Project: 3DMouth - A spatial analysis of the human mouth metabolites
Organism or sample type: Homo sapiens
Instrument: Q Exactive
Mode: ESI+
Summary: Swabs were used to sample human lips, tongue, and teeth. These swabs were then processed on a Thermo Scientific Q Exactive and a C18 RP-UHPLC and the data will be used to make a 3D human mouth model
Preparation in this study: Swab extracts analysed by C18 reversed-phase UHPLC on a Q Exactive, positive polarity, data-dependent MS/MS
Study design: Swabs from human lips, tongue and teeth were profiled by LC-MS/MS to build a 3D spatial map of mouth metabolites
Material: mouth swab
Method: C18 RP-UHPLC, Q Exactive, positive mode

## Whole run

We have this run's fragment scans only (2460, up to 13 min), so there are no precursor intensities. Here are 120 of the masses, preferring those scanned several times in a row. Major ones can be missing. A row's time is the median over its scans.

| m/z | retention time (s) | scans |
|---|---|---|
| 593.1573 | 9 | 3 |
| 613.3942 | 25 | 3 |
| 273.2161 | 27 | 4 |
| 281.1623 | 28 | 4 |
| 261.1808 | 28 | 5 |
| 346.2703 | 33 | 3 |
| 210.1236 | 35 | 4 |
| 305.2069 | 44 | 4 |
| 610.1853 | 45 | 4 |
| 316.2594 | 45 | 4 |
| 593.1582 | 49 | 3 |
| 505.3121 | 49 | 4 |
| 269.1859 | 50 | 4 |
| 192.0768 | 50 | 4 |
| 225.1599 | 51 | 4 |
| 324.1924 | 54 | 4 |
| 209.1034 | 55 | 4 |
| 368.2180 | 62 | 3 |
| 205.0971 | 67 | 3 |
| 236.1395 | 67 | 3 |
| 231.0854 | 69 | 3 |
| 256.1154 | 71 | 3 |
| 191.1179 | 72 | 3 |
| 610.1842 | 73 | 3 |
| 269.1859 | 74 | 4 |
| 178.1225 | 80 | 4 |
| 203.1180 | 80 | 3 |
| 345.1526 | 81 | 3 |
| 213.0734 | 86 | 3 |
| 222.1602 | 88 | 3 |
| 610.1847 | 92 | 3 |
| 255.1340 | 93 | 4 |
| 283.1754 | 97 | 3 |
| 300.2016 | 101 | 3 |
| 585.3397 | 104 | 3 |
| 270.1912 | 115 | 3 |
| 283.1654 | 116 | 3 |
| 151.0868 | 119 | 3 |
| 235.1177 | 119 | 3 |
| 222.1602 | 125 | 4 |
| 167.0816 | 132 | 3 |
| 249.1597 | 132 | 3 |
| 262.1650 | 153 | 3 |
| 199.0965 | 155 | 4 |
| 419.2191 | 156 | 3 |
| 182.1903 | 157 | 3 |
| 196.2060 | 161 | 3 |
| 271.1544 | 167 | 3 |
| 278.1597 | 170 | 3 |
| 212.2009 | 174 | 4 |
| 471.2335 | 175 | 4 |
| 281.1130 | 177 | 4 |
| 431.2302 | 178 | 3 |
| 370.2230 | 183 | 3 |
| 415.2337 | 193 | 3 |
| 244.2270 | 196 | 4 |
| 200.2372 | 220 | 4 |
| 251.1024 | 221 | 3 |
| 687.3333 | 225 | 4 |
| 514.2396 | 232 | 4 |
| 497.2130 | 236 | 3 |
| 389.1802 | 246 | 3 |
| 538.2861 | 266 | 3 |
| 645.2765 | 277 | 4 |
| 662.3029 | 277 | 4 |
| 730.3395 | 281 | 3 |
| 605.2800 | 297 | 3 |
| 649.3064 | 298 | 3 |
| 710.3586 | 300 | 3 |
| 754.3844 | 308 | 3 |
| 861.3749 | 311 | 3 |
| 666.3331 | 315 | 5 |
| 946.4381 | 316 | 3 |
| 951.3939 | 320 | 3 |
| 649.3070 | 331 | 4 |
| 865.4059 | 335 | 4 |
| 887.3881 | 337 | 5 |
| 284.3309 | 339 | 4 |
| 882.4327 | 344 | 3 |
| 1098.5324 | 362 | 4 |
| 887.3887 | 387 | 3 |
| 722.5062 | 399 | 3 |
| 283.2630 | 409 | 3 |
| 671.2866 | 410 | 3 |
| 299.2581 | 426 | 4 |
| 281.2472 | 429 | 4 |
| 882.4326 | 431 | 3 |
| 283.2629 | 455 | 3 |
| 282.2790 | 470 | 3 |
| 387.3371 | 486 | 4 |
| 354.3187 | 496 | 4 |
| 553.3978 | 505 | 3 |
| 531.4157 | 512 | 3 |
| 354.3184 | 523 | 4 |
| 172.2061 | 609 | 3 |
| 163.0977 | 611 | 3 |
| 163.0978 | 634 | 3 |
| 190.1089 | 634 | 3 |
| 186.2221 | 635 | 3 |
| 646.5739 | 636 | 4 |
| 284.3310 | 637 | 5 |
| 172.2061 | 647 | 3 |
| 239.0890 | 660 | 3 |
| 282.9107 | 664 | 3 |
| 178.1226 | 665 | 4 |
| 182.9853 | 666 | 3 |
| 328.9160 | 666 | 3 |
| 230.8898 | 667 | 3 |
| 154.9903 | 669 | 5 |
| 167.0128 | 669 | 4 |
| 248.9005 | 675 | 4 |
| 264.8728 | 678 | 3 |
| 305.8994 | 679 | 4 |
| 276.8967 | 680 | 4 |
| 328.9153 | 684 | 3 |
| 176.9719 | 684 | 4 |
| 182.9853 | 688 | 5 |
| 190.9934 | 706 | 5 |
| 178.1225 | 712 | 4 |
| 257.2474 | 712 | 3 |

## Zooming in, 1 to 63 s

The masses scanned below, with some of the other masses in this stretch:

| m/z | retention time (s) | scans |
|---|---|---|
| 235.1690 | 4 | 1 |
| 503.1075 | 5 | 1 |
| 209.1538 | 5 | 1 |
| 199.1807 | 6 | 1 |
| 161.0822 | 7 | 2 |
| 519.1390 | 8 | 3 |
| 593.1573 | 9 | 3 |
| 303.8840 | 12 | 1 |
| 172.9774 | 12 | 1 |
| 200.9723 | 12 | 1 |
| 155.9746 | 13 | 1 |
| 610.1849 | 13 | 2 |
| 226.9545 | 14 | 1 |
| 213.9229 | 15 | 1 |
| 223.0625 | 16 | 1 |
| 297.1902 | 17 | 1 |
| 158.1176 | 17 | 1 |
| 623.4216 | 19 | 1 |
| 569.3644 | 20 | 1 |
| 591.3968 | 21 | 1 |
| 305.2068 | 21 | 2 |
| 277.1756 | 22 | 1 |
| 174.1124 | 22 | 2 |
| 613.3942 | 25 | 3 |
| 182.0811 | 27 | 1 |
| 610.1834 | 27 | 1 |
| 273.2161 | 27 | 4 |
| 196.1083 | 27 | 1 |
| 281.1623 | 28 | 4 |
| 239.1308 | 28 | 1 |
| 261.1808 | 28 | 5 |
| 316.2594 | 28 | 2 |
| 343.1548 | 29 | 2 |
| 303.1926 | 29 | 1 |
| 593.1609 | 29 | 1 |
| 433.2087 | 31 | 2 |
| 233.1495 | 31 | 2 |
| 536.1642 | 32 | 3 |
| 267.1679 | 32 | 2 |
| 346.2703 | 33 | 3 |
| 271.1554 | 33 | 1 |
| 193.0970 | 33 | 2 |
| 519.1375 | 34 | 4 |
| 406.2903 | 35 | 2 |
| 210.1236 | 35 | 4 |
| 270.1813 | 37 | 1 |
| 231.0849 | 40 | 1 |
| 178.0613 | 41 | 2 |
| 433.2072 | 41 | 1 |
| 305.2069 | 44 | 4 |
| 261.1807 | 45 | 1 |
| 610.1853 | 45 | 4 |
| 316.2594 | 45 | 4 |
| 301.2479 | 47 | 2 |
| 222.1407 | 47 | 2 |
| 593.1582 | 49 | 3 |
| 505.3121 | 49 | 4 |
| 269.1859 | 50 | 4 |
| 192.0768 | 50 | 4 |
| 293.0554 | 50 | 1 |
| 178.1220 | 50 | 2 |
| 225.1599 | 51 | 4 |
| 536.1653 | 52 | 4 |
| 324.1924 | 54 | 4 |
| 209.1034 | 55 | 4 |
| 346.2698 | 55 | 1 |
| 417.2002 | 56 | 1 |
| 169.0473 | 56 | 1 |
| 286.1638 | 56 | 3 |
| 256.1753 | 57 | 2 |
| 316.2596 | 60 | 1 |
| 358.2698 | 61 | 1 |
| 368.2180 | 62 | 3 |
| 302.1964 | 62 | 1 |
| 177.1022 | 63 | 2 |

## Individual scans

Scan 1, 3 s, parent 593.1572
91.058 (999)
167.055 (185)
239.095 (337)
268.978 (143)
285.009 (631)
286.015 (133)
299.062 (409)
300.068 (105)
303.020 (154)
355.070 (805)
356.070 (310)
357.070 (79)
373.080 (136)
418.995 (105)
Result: Reads as siloxane background ion. Estimated probability 0.95.

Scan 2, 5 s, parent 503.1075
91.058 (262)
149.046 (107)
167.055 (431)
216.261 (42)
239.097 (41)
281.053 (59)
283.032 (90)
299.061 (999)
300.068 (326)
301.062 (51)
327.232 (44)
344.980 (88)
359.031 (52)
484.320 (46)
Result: Reads as siloxane background ion. Estimated probability 0.95.

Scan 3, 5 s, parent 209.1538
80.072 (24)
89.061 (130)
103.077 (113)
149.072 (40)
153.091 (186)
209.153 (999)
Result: Ion C13H21O2+, likely [M+H]+ of C13H20O2; structure open. Estimated probability 0.79.
Peak assignments: 103.077 = C5H11O2+; 153.091 = C9H13O2+; 209.153 = C13H21O2+ (precursor)

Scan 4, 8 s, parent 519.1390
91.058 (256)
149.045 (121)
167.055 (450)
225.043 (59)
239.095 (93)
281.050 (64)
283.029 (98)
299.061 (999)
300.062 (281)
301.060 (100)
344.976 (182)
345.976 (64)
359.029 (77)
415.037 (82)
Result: Reads as siloxane background ion. Estimated probability 0.95.

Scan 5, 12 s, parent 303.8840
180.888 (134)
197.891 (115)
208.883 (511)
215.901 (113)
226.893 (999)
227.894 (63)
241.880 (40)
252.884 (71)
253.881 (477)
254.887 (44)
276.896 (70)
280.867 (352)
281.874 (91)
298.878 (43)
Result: Reads as inorganic or metal-containing ion. Estimated probability 0.80.

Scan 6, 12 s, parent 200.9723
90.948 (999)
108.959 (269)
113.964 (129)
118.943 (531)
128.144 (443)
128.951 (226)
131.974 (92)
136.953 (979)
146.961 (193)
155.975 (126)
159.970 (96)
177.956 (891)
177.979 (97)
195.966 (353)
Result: Reads as inorganic or metal-containing ion. Estimated probability 0.80.

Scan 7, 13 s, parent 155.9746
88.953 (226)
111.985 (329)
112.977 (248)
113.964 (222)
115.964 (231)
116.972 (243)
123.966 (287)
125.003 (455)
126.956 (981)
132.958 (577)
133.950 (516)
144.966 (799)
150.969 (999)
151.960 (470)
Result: Mass differences fit C2H2O to 113.964, CO2 to 111.985.

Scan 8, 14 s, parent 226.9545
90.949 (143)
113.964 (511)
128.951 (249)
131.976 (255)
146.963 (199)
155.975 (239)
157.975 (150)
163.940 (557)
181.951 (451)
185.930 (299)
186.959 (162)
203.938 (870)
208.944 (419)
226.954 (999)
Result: Reads as salt cluster ion. Estimated probability 0.80.

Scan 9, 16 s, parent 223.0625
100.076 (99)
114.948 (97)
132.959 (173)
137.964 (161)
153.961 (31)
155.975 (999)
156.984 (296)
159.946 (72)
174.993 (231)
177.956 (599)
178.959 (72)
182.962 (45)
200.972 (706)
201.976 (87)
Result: Reads as inorganic or metal-containing ion. Estimated probability 0.80.

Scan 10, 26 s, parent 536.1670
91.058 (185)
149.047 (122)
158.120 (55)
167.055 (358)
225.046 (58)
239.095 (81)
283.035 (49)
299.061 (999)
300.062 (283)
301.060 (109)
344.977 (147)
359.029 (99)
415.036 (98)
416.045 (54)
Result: Reads as siloxane background ion. Estimated probability 0.95.

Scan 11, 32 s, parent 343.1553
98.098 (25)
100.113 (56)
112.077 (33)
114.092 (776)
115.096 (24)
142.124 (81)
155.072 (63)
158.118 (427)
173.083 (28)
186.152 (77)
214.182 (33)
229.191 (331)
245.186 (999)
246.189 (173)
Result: Low-mass fragments fit 142.124 C8H16NO+, 100.113 C6H14N+.

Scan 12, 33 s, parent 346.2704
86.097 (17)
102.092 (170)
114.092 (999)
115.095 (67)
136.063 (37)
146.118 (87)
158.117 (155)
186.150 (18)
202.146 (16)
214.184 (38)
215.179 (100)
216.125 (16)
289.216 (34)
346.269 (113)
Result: Best ion formula, uncertain: C22H36NO2+. Estimated probability 0.74.
Peak assignments: 102.092 = C5H12NO+; 114.092 = C6H12NO+; 146.118 = C7H16NO2+; 158.117 = C8H16NO2+; 215.179 = C16H23+

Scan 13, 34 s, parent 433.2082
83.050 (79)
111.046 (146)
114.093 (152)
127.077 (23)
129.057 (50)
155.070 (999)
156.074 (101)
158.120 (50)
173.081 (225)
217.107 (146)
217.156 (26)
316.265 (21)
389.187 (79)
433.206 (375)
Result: [M+H]+ of C20H32O10; best candidate, uncertain: 1,4,7,14,17,20-hexaoxacyclohexacosane-8,13,21,26-tetrone, O=C1CCCCC(=O)OCCOCCOC(=O)CCCCC(=O)OCCOCCO1. Estimated probability 0.66. Likely class: Carboxylic acids and derivatives.
Peak assignments: 83.050 = C5H7O+; 111.046 = C6H7O2+; 173.081 = C8H13O4+; 217.107 = C10H17O5+; 433.206 = C20H33O10+ (precursor)
Ranked candidates for C20H32O10 [M+H]+: 1,4,7,14,17,20-hexaoxacyclohexacosane-8,13,21,26-tetrone, O=C1CCCCC(=O)OCCOCCOC(=O)CCCCC(=O)OCCOCCO1 (0.66); something else (0.34)

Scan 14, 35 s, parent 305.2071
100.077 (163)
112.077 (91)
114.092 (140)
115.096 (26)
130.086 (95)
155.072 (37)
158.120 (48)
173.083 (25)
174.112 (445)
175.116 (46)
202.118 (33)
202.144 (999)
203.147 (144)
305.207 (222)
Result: Tentative formulas, best first: C14H29N2O5+, score 0.64. Top candidate: [M+H]+ of C14H28N2O5. Under C14H29N2O5+: fragments: 202.144 C10H20NO3+, 174.112 C8H16NO3+, 130.086 C6H12NO2+, 114.092 C6H12NO+, 112.077 C6H10NO+, 100.077 C5H10NO+.

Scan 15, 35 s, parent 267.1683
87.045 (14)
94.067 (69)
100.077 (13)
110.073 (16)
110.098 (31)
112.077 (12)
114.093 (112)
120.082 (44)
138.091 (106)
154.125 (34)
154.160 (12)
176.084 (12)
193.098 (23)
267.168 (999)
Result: Best ion formula, uncertain: C12H24N2NaO3+. Estimated probability 0.67.
Peak assignments: 87.045 = C4H7O2+; 94.067 = C6H8N+; 100.077 = C5H10NO+; 110.098 = C7H12N+; 112.077 = C6H10NO+; 114.093 = C6H12NO+; 120.082 = C8H10N+; 138.091 = C8H12NO+; 154.125 = C9H16NO+; 154.160 = C10H20N+; 267.168 = C12H24N2NaO3+ (precursor)

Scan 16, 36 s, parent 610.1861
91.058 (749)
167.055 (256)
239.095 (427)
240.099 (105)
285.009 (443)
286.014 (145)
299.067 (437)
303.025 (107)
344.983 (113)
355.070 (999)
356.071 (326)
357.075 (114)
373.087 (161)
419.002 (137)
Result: Reads as siloxane background ion. Estimated probability 0.95.

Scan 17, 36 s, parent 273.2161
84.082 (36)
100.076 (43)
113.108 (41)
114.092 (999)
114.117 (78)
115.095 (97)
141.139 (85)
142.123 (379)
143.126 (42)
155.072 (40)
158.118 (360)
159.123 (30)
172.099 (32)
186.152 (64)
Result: Low-mass fragments fit 141.139 C8H17N2+. Tentative formulas, best first: C14H29N2O3+, score 0.27.

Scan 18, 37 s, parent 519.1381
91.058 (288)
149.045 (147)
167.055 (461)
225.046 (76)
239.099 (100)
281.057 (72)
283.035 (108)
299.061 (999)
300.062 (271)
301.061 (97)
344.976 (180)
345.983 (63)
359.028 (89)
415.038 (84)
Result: Reads as siloxane background ion. Estimated probability 0.95.

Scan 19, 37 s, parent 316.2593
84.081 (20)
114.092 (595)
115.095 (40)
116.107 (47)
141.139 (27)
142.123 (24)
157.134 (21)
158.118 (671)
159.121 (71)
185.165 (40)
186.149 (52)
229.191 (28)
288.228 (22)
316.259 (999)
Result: Tentative formulas, best first: C16H34N3O3+, score 0.57. Top candidate: [M+H]+ of C16H33N3O3. Under C16H34N3O3+: fragments: 229.191 C12H25N2O2+, 186.149 C10H20NO2+, 185.165 C10H21N2O+, 158.118 C8H16NO2+, 141.139 C8H17N2+, 116.107 C6H14NO+, 114.092 C6H12NO+.

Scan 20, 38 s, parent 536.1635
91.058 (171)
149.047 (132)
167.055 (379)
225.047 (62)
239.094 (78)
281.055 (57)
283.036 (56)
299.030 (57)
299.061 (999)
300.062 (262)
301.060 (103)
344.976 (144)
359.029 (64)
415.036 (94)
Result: Reads as siloxane background ion. Estimated probability 0.95.

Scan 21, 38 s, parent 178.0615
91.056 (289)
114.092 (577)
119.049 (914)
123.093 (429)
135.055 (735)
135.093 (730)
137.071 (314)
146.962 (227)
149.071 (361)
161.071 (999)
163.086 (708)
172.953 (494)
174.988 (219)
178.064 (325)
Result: Ion C8H8N3O2+, likely [M+H]+ of C8H7N3O2; structure open.

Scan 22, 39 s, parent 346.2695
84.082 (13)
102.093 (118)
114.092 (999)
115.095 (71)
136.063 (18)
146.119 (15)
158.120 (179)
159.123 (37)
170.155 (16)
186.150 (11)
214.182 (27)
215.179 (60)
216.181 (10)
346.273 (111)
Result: Low-mass fragments fit 102.093 C5H12NO+. Tentative formulas, best first: C17H36N3O4+, score 0.46.

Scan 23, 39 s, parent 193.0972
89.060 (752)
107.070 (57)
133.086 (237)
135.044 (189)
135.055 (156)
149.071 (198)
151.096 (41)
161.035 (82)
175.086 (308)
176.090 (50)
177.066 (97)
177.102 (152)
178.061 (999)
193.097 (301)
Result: Ion C10H13N2O2+, likely [M+H]+ of C10H12N2O2; structure open. Estimated probability 0.84.
Peak assignments: 135.044 = C8H7O2+; 135.055 = C7H7N2O+; 149.071 = C8H9N2O+; 175.086 = C10H11N2O+; 177.066 = C9H9N2O2+; 193.097 = C10H13N2O2+ (precursor)

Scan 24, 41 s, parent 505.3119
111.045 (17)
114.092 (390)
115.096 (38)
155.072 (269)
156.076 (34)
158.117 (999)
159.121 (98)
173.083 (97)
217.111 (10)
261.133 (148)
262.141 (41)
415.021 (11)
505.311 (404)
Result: Best ion formula, uncertain: C24H45N2O9+. Estimated probability 0.50.
Peak assignments: 114.092 = C6H12NO+; 158.117 = C8H16NO2+; 261.133 = C12H21O6+; 505.311 = C24H45N2O9+ (precursor)

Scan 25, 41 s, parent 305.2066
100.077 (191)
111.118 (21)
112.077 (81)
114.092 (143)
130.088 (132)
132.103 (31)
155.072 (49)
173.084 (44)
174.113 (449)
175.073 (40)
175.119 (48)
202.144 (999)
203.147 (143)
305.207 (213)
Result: Low-mass fragments fit 130.088 C6H12NO2+, 112.077 C6H10NO+, 100.077 C5H10NO+. Tentative formulas, best first: C14H29N2O5+, score 0.37.

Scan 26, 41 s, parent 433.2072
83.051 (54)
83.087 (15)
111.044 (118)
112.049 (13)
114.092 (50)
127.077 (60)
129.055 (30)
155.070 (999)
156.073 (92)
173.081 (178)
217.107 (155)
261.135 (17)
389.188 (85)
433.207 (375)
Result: [M+H]+ of C20H32O10; best candidate, uncertain: 1,4,7,14,17,20-hexaoxacyclohexacosane-8,13,21,26-tetrone, O=C1CCCCC(=O)OCCOCCOC(=O)CCCCC(=O)OCCOCCO1. Estimated probability 0.65. Likely class: Carboxylic acids and derivatives.
Peak assignments: 83.051 = C5H7O+; 111.044 = C6H7O2+; 127.077 = C7H11O2+; 173.081 = C8H13O4+; 217.107 = C10H17O5+; 433.207 = C20H33O10+ (precursor)
Ranked candidates for C20H32O10 [M+H]+: 1,4,7,14,17,20-hexaoxacyclohexacosane-8,13,21,26-tetrone, O=C1CCCCC(=O)OCCOCCOC(=O)CCCCC(=O)OCCOCCO1 (0.65); something else (0.35)

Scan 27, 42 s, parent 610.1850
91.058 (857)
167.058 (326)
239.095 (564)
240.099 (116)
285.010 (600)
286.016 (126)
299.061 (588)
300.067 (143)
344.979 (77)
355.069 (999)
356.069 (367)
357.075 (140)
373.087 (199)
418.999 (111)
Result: Reads as siloxane background ion. Estimated probability 0.95.

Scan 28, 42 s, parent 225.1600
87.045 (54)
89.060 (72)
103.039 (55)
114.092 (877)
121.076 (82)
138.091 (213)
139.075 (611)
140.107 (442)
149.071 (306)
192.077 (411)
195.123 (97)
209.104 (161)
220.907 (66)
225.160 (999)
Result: Ion C12H21N2O2+, likely [M+H]+ of C12H20N2O2; structure open. Estimated probability 0.83.
Peak assignments: 87.045 = C4H7O2+; 114.092 = C6H12NO+; 121.076 = C7H9N2+; 138.091 = C8H12NO+; 139.075 = C8H11O2+; 140.107 = C8H14NO+; 225.160 = C12H21N2O2+ (precursor)

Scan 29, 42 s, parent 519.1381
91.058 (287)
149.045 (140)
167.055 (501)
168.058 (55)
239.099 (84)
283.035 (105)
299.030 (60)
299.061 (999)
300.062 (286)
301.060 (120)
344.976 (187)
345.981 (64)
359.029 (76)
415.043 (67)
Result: Reads as siloxane background ion. Estimated probability 0.95.

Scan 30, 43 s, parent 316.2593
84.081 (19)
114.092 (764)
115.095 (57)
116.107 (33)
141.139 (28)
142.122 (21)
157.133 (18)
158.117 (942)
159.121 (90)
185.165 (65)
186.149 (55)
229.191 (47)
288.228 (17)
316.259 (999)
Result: Tentative formulas, best first: C16H34N3O3+, score 0.56. Top candidate: [M+H]+ of C16H33N3O3. Under C16H34N3O3+: assigned product ions: 229.191 C12H25N2O2+, 186.149 C10H20NO2+, 185.165 C10H21N2O+, 158.117 C8H16NO2+, 114.092 C6H12NO+.

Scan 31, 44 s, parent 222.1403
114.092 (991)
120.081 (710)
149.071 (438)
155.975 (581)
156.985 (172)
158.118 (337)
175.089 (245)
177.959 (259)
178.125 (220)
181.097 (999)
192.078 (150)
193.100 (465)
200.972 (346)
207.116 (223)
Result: Not annotated.

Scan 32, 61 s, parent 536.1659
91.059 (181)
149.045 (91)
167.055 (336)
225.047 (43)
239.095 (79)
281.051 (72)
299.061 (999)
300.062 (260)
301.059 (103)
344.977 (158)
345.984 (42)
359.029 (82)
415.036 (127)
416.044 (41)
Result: Reads as siloxane background ion. Estimated probability 0.95.

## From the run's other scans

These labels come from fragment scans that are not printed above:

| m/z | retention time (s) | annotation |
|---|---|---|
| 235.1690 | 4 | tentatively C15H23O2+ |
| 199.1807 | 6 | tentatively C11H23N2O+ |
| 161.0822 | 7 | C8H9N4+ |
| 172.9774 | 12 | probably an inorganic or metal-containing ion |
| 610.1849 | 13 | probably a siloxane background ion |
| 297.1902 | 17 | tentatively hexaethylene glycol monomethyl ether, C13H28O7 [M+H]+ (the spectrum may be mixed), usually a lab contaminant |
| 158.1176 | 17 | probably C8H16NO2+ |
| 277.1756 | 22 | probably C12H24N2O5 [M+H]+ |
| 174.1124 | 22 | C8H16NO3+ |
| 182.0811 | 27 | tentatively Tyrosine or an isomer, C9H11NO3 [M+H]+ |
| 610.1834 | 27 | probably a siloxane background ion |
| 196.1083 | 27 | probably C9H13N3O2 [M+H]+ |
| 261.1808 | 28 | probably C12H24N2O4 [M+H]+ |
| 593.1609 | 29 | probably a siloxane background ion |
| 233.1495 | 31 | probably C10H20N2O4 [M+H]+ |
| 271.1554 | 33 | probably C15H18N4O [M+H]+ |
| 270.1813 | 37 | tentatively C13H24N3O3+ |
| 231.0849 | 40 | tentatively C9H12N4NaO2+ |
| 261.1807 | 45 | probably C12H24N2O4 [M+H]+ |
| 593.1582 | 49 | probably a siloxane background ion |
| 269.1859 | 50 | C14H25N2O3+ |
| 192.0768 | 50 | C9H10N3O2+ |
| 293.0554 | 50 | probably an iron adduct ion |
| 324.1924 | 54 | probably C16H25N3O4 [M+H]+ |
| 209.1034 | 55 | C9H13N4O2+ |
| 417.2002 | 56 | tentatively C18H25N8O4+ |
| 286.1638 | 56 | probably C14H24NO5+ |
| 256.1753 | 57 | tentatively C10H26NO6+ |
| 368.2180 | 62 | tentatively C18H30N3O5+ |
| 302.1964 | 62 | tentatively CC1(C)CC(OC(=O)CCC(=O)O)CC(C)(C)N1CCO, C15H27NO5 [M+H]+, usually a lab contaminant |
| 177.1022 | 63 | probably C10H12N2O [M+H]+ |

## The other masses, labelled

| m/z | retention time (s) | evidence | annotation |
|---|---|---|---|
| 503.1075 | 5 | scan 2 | probably a siloxane background ion |
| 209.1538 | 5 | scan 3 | probably C13H20O2 [M+H]+ |
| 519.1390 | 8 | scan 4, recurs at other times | probably a siloxane background ion (perhaps background, or a peak's tail) |
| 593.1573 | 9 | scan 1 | probably a siloxane background ion |
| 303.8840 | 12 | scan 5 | probably an inorganic or metal-containing ion |
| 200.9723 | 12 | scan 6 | probably an inorganic or metal-containing ion |
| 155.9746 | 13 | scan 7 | unknown |
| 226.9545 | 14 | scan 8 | probably a salt cluster ion |
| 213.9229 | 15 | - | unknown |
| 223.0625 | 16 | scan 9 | probably an inorganic or metal-containing ion |
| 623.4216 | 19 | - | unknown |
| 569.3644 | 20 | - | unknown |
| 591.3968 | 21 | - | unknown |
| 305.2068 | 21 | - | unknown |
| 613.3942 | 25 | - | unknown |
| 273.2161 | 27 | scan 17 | unknown |
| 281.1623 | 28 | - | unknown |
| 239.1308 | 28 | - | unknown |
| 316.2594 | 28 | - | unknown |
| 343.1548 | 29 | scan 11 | unknown |
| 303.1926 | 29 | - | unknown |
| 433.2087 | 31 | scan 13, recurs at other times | tentatively 1,4,7,14,17,20-hexaoxacyclohexacosane-8,13,21,26-tetrone, C20H32O10 [M+H]+, usually a lab contaminant (perhaps background, or a peak's tail) |
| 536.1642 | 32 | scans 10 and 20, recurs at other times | probably a siloxane background ion (perhaps background, or a peak's tail) |
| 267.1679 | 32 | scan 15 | tentatively C12H24N2NaO3+ |
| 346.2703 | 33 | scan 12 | tentatively C22H36NO2+ |
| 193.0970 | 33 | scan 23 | probably C10H12N2O2 [M+H]+ |
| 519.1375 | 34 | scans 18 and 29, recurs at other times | probably a siloxane background ion (perhaps background, or a peak's tail) |
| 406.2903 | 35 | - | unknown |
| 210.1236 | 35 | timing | probably [M+NH4]+ of the molecule that gives 193.0970 (C10H12N2O2) |
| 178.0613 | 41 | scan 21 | probably C8H7N3O2 [M+H]+ |
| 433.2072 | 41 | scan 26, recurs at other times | tentatively 1,4,7,14,17,20-hexaoxacyclohexacosane-8,13,21,26-tetrone, C20H32O10 [M+H]+, usually a lab contaminant (perhaps background, or a peak's tail) |
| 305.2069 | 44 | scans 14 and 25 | unknown |
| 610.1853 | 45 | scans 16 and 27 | probably a siloxane background ion |
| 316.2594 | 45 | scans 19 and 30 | unknown |
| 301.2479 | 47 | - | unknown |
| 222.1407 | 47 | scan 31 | unknown |
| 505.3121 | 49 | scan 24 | tentatively C24H45N2O9+ |
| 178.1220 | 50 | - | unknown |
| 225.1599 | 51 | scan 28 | probably C12H20N2O2 [M+H]+ |
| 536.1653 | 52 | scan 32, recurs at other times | probably a siloxane background ion (perhaps background, or a peak's tail) |
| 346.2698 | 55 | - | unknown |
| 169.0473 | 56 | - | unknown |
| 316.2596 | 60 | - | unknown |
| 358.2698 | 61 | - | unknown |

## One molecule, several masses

- At 33 s, 2 masses probably come from one molecule, C10H12N2O2: 193.0970 [M+H]+ and 210.1236 [M+NH4]+.